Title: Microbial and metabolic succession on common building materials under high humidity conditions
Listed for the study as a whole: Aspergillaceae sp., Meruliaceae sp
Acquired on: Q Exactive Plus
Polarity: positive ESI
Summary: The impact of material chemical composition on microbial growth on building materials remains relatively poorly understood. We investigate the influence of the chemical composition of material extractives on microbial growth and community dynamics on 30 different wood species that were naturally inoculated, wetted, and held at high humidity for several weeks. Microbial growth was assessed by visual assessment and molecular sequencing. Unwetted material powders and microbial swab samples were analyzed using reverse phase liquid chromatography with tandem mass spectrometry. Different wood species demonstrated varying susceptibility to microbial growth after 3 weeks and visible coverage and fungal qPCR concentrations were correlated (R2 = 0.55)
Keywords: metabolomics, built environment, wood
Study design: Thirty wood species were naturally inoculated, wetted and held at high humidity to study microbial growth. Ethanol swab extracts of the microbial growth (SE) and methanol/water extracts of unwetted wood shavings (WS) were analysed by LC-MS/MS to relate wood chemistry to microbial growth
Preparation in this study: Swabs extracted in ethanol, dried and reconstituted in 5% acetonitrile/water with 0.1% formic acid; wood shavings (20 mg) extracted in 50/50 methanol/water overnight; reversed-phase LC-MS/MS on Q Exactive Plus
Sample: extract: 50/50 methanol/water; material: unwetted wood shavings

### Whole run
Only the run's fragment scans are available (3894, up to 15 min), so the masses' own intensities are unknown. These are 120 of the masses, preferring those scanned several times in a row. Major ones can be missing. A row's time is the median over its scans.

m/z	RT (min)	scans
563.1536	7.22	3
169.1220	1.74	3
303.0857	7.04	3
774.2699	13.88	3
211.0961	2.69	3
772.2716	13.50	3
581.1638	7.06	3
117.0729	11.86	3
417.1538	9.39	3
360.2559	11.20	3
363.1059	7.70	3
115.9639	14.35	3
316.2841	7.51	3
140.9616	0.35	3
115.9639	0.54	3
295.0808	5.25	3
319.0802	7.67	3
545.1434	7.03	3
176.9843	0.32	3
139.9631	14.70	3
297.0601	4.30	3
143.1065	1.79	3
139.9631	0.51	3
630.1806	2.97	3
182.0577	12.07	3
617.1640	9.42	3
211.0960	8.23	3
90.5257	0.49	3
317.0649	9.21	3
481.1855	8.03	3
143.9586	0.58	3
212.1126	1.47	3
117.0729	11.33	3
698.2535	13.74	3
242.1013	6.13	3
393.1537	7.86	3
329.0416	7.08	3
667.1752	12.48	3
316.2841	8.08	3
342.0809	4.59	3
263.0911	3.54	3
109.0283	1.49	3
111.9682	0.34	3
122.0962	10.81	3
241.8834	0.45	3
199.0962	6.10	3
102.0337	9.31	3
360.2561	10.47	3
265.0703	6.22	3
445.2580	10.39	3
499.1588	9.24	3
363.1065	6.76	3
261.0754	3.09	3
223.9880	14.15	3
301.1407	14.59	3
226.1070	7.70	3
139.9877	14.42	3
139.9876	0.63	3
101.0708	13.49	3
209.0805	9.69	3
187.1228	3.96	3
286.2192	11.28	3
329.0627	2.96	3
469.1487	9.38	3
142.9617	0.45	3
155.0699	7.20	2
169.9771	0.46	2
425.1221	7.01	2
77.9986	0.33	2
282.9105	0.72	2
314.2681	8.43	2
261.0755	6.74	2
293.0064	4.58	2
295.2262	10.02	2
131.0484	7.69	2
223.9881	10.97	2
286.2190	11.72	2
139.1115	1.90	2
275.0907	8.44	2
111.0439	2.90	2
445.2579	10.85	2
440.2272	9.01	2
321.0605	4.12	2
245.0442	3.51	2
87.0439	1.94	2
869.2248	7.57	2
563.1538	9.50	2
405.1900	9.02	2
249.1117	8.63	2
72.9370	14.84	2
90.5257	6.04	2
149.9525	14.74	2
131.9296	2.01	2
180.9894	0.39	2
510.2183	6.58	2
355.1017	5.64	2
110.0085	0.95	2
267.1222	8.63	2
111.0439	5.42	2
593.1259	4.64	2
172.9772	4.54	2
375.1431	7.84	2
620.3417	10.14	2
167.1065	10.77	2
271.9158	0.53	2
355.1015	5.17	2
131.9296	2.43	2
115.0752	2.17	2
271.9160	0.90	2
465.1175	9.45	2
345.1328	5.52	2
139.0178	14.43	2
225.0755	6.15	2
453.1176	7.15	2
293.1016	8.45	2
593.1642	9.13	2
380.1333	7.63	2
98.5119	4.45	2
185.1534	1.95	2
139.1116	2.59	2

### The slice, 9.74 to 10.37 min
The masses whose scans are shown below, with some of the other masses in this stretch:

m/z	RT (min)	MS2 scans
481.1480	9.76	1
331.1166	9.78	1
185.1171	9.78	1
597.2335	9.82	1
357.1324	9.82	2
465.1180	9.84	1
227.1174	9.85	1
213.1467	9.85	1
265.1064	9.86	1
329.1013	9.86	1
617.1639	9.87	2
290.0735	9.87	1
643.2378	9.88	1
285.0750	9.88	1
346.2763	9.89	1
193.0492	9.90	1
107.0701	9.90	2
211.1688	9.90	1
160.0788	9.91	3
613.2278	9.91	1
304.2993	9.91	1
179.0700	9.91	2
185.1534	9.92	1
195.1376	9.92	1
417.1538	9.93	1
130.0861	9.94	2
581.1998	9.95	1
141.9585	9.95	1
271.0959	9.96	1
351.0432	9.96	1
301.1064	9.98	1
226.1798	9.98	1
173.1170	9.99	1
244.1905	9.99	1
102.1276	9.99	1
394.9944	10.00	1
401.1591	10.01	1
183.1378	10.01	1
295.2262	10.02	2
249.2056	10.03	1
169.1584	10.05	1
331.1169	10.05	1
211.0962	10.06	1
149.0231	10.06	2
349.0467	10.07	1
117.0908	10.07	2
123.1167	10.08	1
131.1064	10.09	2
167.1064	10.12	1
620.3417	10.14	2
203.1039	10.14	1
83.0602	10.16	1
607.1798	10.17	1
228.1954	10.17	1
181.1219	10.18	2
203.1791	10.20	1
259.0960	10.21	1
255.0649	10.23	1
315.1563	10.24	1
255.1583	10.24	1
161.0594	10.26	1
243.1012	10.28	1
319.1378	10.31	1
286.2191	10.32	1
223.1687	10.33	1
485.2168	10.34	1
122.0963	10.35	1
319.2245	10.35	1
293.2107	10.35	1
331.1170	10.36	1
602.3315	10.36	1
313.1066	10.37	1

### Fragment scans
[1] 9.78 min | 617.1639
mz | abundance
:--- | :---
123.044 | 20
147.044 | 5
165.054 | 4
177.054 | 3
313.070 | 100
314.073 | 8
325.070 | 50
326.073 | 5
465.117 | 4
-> Likely formula C33H28O12 ([M+H]+, ion C33H29O12+). (p = 0.90).
Peak assignments: 123.044 = C7H7O2+; 147.044 = C9H7O2+; 313.070 = C17H13O6+; 325.070 = C18H13O6+

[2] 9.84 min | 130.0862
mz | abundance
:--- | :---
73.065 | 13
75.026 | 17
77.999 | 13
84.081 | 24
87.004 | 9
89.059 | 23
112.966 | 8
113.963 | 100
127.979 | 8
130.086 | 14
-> Likely formula C6H11NO2 ([M+H]+, ion C6H12NO2+). Some main peaks are unassigned, so the spectrum may be mixed.

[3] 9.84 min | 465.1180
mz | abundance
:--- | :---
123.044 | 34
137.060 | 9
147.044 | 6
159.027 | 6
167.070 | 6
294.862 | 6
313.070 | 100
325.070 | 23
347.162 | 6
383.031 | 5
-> Likely formula C25H20O9 ([M+H]+, ion C25H21O9+). (p = 0.71).
Peak assignments: 123.044 = C7H7O2+; 137.060 = C8H9O2+; 147.044 = C9H7O2+; 167.070 = C9H11O3+; 313.070 = C17H13O6+; 325.070 = C18H13O6+

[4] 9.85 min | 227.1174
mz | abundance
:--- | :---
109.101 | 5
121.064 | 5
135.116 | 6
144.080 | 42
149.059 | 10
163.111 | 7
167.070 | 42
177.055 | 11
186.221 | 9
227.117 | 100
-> Ion formula probably C14H15N2O+.

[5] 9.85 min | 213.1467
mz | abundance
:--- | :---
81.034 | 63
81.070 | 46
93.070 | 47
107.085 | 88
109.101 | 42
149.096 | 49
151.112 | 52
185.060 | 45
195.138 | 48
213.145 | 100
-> Fragments with one fitting formula: 151.112 C10H15O+, 109.101 C8H13+, 107.085 C8H11+, 93.070 C7H9+, 81.070 C6H9+, 81.034 C5H5O+. Formula: undetermined. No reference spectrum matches.

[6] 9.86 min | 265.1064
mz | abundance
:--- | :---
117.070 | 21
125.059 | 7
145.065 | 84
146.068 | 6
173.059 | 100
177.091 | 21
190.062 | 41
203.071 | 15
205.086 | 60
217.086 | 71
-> The ion is C14H17O5+. (p = 1.00).
Peak assignments: 117.070 = C9H9+; 125.059 = C7H9O2+; 145.065 = C10H9O+; 173.059 = C11H9O2+ loss of C3H8O3; 177.091 = C11H13O2+ loss of C3H4O3; 190.062 = C11H10O3+•; 203.071 = C12H11O3+ loss of C2H6O2; 205.086 = C12H13O3+ loss of C2H4O2; 217.086 = C13H13O3+ loss of CH4O2

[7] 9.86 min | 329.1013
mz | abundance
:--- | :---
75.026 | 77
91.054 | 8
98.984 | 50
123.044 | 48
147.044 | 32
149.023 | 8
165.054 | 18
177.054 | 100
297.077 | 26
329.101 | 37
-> The ion is C18H17O6+. (p = 0.94).
Peak assignments: 91.054 = C7H7+; 123.044 = C7H7O2+; 147.044 = C9H7O2+; 149.023 = C8H5O3+; 165.054 = C9H9O3+; 177.054 = C10H9O3+; 329.101 = C18H17O6+ (precursor)

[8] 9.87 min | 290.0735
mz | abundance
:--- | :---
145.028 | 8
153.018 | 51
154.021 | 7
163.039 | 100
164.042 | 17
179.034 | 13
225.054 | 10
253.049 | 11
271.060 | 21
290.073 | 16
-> Ion formula probably C15H13O6+. What was isolated is the M+1 isotope of that ion. (p = 0.59)

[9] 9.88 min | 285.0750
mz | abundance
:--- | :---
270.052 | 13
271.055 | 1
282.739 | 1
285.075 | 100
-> Tentatively Acacetin, COc1ccc(-c2cc(=O)c3c(O)cc(O)cc3o2)cc1 or a related isomer (C16H12O5, [M+H]+). (p = 0.53). Class: Flavonoids.
Peak assignments: 270.052 = C15H10O5+•; 285.075 = C16H13O5+ (precursor)

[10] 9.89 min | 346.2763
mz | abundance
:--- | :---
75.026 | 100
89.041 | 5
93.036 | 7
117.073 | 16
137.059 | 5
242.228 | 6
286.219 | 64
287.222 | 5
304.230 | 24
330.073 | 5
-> Losses from the precursor: C3H6 to 304.230. Formula candidates: C19H40NO2S+, score 0.41. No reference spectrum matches.

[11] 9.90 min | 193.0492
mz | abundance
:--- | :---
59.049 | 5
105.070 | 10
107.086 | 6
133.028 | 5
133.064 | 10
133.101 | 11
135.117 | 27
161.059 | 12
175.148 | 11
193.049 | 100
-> The ion is C10H9O4+.

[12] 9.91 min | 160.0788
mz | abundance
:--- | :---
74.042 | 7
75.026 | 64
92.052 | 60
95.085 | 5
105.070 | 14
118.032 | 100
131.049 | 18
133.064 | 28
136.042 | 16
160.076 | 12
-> Ion formula probably C7H14NOS+. (p = 0.57).
Peak assignments: 75.026 = C3H7S+ loss of C4H7NO; 92.052 = C3H10NS+ loss of C4H4O; 95.085 = C7H11+ loss of H3NOS; 118.032 = C4H8NOS+ loss of C3H6

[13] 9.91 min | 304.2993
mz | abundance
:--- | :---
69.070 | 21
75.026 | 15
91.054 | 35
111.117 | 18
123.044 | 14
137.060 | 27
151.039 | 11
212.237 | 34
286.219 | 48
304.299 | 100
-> The ion is C21H38N+.

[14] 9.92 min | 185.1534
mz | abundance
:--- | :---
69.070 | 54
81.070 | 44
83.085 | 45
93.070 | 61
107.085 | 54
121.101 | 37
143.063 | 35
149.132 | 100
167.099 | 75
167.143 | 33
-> Likely formula C11H20O2 ([M+H]+, ion C11H21O2+). (p = 0.87).
Peak assignments: 69.070 = C5H9+; 81.070 = C6H9+; 83.085 = C6H11+; 93.070 = C7H9+; 107.085 = C8H11+; 121.101 = C9H13+; 149.132 = C11H17+ loss of 2 H2O; 167.143 = C11H19O+ loss of H2O

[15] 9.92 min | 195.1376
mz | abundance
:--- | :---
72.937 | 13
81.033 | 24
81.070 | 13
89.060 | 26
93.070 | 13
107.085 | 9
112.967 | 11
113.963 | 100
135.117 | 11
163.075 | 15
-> Likely formula C12H18O2 ([M+H]+, ion C12H19O2+). Some main peaks are unassigned, so the spectrum may be mixed.

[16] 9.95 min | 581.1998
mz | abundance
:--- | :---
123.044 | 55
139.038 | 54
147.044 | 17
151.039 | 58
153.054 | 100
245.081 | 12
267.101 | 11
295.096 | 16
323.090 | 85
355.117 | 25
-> Ion formula probably C31H33O11+. This scan alone may not settle the call. (p = 0.75).
Peak assignments: 123.044 = C7H7O2+; 139.038 = C7H7O3+; 147.044 = C9H7O2+; 151.039 = C8H7O3+; 153.054 = C8H9O3+; 245.081 = C14H13O4+; 267.101 = C17H15O3+; 295.096 = C18H15O4+; 323.090 = C19H15O5+; 355.117 = C20H19O6+

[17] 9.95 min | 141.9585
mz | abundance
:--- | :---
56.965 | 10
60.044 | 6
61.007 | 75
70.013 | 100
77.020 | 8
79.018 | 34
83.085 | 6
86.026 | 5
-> Formula: undetermined. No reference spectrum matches.

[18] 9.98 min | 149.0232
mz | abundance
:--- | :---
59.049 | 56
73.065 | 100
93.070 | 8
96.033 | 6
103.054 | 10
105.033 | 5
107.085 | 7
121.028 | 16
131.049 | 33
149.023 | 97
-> The ion is C8H5O3+. Possibly formed in the source. Some main peaks are unassigned, so the spectrum may be mixed.

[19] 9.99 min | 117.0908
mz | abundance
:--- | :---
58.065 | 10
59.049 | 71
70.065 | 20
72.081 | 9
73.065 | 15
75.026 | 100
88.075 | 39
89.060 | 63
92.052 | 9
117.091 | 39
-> The ion at 59.049 would be the monomer if this is a proton-bound dimer. Losses from the precursor: C2H4 to 89.060. Fragments with one fitting formula: 89.060 C4H9O2+, 88.075 C4H10NO+, 73.065 C4H9O+, 72.081 C4H10N+, 70.065 C4H8N+, 59.049 C3H7O+, 58.065 C3H8N+. Possible markers: 89.060 (polyethylene glycol unit), 70.065 (proline immonium). Formula: undetermined. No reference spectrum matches.

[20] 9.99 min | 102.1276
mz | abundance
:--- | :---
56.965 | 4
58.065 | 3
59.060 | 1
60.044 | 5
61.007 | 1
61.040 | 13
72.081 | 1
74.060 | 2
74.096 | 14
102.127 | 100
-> [M+H]+ of C6H15N; best candidate, uncertain: Triethylamine, CCN(CC)CC.

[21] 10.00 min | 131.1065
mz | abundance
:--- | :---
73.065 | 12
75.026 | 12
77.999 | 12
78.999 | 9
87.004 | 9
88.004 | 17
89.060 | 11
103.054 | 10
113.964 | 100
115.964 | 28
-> The ion is C7H15O2+. This ion alone may not settle the call. Some main peaks are unassigned, so the spectrum may be mixed.

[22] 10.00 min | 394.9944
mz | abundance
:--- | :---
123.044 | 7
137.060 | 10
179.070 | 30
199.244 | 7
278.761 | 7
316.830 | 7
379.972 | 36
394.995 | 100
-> Fragments with one fitting formula: 137.060 C8H9O2+, 123.044 C7H7O2+. Formula: undetermined. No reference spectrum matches.

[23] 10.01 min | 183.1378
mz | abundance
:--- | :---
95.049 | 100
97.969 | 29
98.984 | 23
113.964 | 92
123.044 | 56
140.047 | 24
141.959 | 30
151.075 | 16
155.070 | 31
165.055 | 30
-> Likely formula C11H18O2 ([M+H]+, ion C11H19O2+). Some main peaks are unassigned, so the spectrum may be mixed.

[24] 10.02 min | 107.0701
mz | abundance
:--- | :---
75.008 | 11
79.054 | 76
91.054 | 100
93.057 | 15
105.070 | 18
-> Ion formula probably C4H11O3+. This scan alone may not settle the call.

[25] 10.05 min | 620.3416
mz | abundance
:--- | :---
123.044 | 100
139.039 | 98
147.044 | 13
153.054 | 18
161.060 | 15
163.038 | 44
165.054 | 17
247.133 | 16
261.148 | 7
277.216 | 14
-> Ion formula probably C33H50NO10+. (p = 0.51).
Peak assignments: 123.044 = C7H7O2+; 139.039 = C7H7O3+; 147.044 = C9H7O2+; 153.054 = C8H9O3+; 161.060 = C10H9O2+; 163.038 = C9H7O3+; 165.054 = C9H9O3+; 247.133 = C15H19O3+; 261.148 = C16H21O3+; 277.216 = C18H29O2+

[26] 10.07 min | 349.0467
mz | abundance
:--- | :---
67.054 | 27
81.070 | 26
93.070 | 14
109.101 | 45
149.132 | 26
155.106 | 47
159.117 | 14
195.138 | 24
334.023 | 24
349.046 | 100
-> Fragments with one fitting formula: 109.101 C8H13+, 93.070 C7H9+, 81.070 C6H9+, 67.054 C5H7+. Formula: undetermined. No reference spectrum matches.

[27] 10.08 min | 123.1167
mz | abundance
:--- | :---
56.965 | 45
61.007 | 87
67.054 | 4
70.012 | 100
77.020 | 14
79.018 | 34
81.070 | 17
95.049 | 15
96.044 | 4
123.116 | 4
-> The ion is C9H15+. This scan alone may not settle the call. Some main peaks are unassigned, so the spectrum may be mixed.

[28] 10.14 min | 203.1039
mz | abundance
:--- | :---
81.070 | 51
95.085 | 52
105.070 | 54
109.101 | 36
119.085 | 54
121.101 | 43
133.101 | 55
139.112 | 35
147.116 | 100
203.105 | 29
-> Ion formula probably C11H16NaO2+. This spectrum alone may not be enough to confirm it. (p = 0.76).
Peak assignments: 81.070 = C6H9+; 95.085 = C7H11+; 105.070 = C8H9+ loss of C3H7NaO2; 109.101 = C8H13+ loss of C3H3NaO2; 119.085 = C9H11+ loss of C2H5NaO2; 121.101 = C9H13+ loss of C2H3NaO2; 133.101 = C10H13+ loss of CH3NaO2; 139.112 = C9H15O+ loss of C2HNaO; 203.105 = C11H16NaO2+ (precursor)

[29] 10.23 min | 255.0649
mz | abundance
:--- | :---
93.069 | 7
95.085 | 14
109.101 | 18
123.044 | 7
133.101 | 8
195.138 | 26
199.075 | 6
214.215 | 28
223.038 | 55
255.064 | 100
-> Ion formula probably C15H11O4+.

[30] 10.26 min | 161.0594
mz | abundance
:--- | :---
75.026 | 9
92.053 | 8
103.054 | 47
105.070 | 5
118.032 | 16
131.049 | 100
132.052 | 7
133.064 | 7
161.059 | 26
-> The ion is C10H9O2+. (p = 1.00).
Peak assignments: 103.054 = C8H7+ loss of C2H2O2; 105.070 = C8H9+ loss of C2O2; 131.049 = C9H7O+ loss of CH2O; 133.064 = C9H9O+ loss of CO; 161.059 = C10H9O2+ (precursor)

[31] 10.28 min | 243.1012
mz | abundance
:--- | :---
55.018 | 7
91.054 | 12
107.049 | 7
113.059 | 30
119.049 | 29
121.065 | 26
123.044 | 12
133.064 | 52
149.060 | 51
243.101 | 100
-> The ion is C15H15O3+. (p = 1.00).
Peak assignments: 55.018 = C3H3O+; 91.054 = C7H7+; 107.049 = C7H7O+; 113.059 = C6H9O2+; 119.049 = C8H7O+; 121.065 = C8H9O+; 123.044 = C7H7O2+; 133.064 = C9H9O+; 149.060 = C9H9O2+ loss of C6H6O; 243.101 = C15H15O3+ (precursor)

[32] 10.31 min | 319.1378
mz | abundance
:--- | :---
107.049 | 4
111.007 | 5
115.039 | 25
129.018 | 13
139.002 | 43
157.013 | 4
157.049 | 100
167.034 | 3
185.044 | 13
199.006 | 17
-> [M+H]+ of C14H22O8. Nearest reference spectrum Acetyltriethyl citrate, CCOC(=O)CC(CC(=O)OCC)(OC(C)=O)C(=O)OCC; the fit is partial, so an isomer is as likely. (Carboxylic acids and derivatives).
Peak assignments: 115.039 = C5H7O3+; 129.018 = C5H5O4+; 157.013 = C6H5O5+; 157.049 = C7H9O4+; 167.034 = C8H7O4+; 185.044 = C8H9O5+

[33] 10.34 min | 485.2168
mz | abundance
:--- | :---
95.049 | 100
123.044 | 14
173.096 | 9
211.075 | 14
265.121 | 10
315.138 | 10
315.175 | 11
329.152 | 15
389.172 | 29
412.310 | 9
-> Ion formula probably C27H33O8+. (p = 0.81).
Peak assignments: 95.049 = C6H7O+; 123.044 = C7H7O2+; 173.096 = C12H13O+; 211.075 = C14H11O2+; 315.175 = C23H23O+

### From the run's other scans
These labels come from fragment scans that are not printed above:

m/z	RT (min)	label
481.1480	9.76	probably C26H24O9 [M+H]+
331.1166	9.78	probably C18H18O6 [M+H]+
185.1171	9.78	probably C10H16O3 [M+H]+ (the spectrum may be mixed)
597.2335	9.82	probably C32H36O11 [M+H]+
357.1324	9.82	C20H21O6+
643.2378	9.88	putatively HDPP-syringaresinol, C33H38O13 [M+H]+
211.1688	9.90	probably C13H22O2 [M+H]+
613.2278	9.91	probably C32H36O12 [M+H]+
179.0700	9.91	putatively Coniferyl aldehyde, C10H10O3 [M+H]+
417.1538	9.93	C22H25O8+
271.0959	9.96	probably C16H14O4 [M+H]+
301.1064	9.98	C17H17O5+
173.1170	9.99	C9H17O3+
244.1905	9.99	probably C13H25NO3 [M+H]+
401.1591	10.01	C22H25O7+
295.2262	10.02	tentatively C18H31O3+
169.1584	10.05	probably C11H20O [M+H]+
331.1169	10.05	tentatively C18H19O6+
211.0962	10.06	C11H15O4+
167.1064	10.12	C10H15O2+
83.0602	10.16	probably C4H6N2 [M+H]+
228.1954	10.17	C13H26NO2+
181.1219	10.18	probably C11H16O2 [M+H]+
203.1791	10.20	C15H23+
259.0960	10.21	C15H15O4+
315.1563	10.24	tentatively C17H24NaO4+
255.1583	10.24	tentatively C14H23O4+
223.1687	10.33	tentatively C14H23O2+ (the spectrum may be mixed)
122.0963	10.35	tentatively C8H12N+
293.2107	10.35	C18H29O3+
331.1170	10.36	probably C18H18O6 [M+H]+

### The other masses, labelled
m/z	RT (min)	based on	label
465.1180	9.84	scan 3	probably C25H20O9 [M+H]+
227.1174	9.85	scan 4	tentatively C14H15N2O+
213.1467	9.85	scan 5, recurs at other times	unassigned (perhaps background, or a peak's tail)
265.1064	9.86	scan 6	C14H17O5+
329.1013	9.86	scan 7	C18H17O6+
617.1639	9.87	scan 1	probably C33H28O12 [M+H]+
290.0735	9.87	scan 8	perhaps an isotope peak of C15H13O6+
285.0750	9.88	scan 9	tentatively Acacetin or an isomer, C16H12O5 [M+H]+
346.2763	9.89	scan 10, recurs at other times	unassigned (perhaps background, or a peak's tail)
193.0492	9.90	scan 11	probably C10H9O4+
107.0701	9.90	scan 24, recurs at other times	tentatively C4H11O3+ (perhaps background, or a peak's tail)
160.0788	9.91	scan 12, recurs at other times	tentatively C7H14NOS+ (perhaps background, or a peak's tail)
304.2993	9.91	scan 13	probably C21H38N+
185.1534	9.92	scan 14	probably C11H20O2 [M+H]+
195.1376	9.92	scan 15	probably C12H18O2 [M+H]+ (the spectrum may be mixed)
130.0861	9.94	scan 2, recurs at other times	probably C6H11NO2 [M+H]+ (the spectrum may be mixed) (perhaps background, or a peak's tail)
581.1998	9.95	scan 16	tentatively C31H33O11+
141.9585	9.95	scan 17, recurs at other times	unassigned (perhaps background, or a peak's tail)
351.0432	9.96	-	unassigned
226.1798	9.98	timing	probably [M+H-H2O]+ of the molecule that gives 244.1905 (C13H25NO3)
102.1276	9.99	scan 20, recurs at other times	tentatively Triethylamine, C6H15N [M+H]+, usually a lab contaminant (perhaps background, or a peak's tail)
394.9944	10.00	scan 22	unassigned
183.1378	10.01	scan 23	probably C11H18O2 [M+H]+ (the spectrum may be mixed)
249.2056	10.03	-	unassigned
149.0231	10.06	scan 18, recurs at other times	probably C8H5O3+ (the spectrum may be mixed) (perhaps background, or a peak's tail)
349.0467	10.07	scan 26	unassigned
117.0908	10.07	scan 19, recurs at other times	unassigned (perhaps background, or a peak's tail)
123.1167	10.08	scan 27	probably C9H15+ (the spectrum may be mixed)
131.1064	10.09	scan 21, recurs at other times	probably C7H15O2+ (the spectrum may be mixed) (perhaps background, or a peak's tail)
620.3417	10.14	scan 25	tentatively C33H50NO10+
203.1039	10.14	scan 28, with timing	probably [M+Na]+ of the molecule that gives 181.1219 (C11H16O2)
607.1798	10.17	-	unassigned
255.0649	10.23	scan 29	tentatively C15H11O4+
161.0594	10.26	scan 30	C10H9O2+
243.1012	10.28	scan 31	C15H15O3+
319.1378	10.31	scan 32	tentatively Acetyltriethyl citrate or an isomer, C14H22O8 [M+H]+, usually a lab contaminant
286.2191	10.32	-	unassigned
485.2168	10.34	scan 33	tentatively C27H33O8+
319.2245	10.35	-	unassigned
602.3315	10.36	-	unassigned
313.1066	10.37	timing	probably [M+H-H2O]+ of the molecule that gives 331.1170 (C18H18O6)

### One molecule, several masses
- At 9.99 min, 2 masses probably come from one molecule, C13H25NO3: 244.1905 [M+H]+ and 226.1798 [M+H-H2O]+.
- At 10.18 min, 2 masses probably come from one molecule, C11H16O2: 181.1219 [M+H]+ and 203.1039 [M+Na]+.
- At 10.36 min, 2 masses probably come from one molecule, C18H18O6: 331.1170 [M+H]+ and 313.1066 [M+H-H2O]+.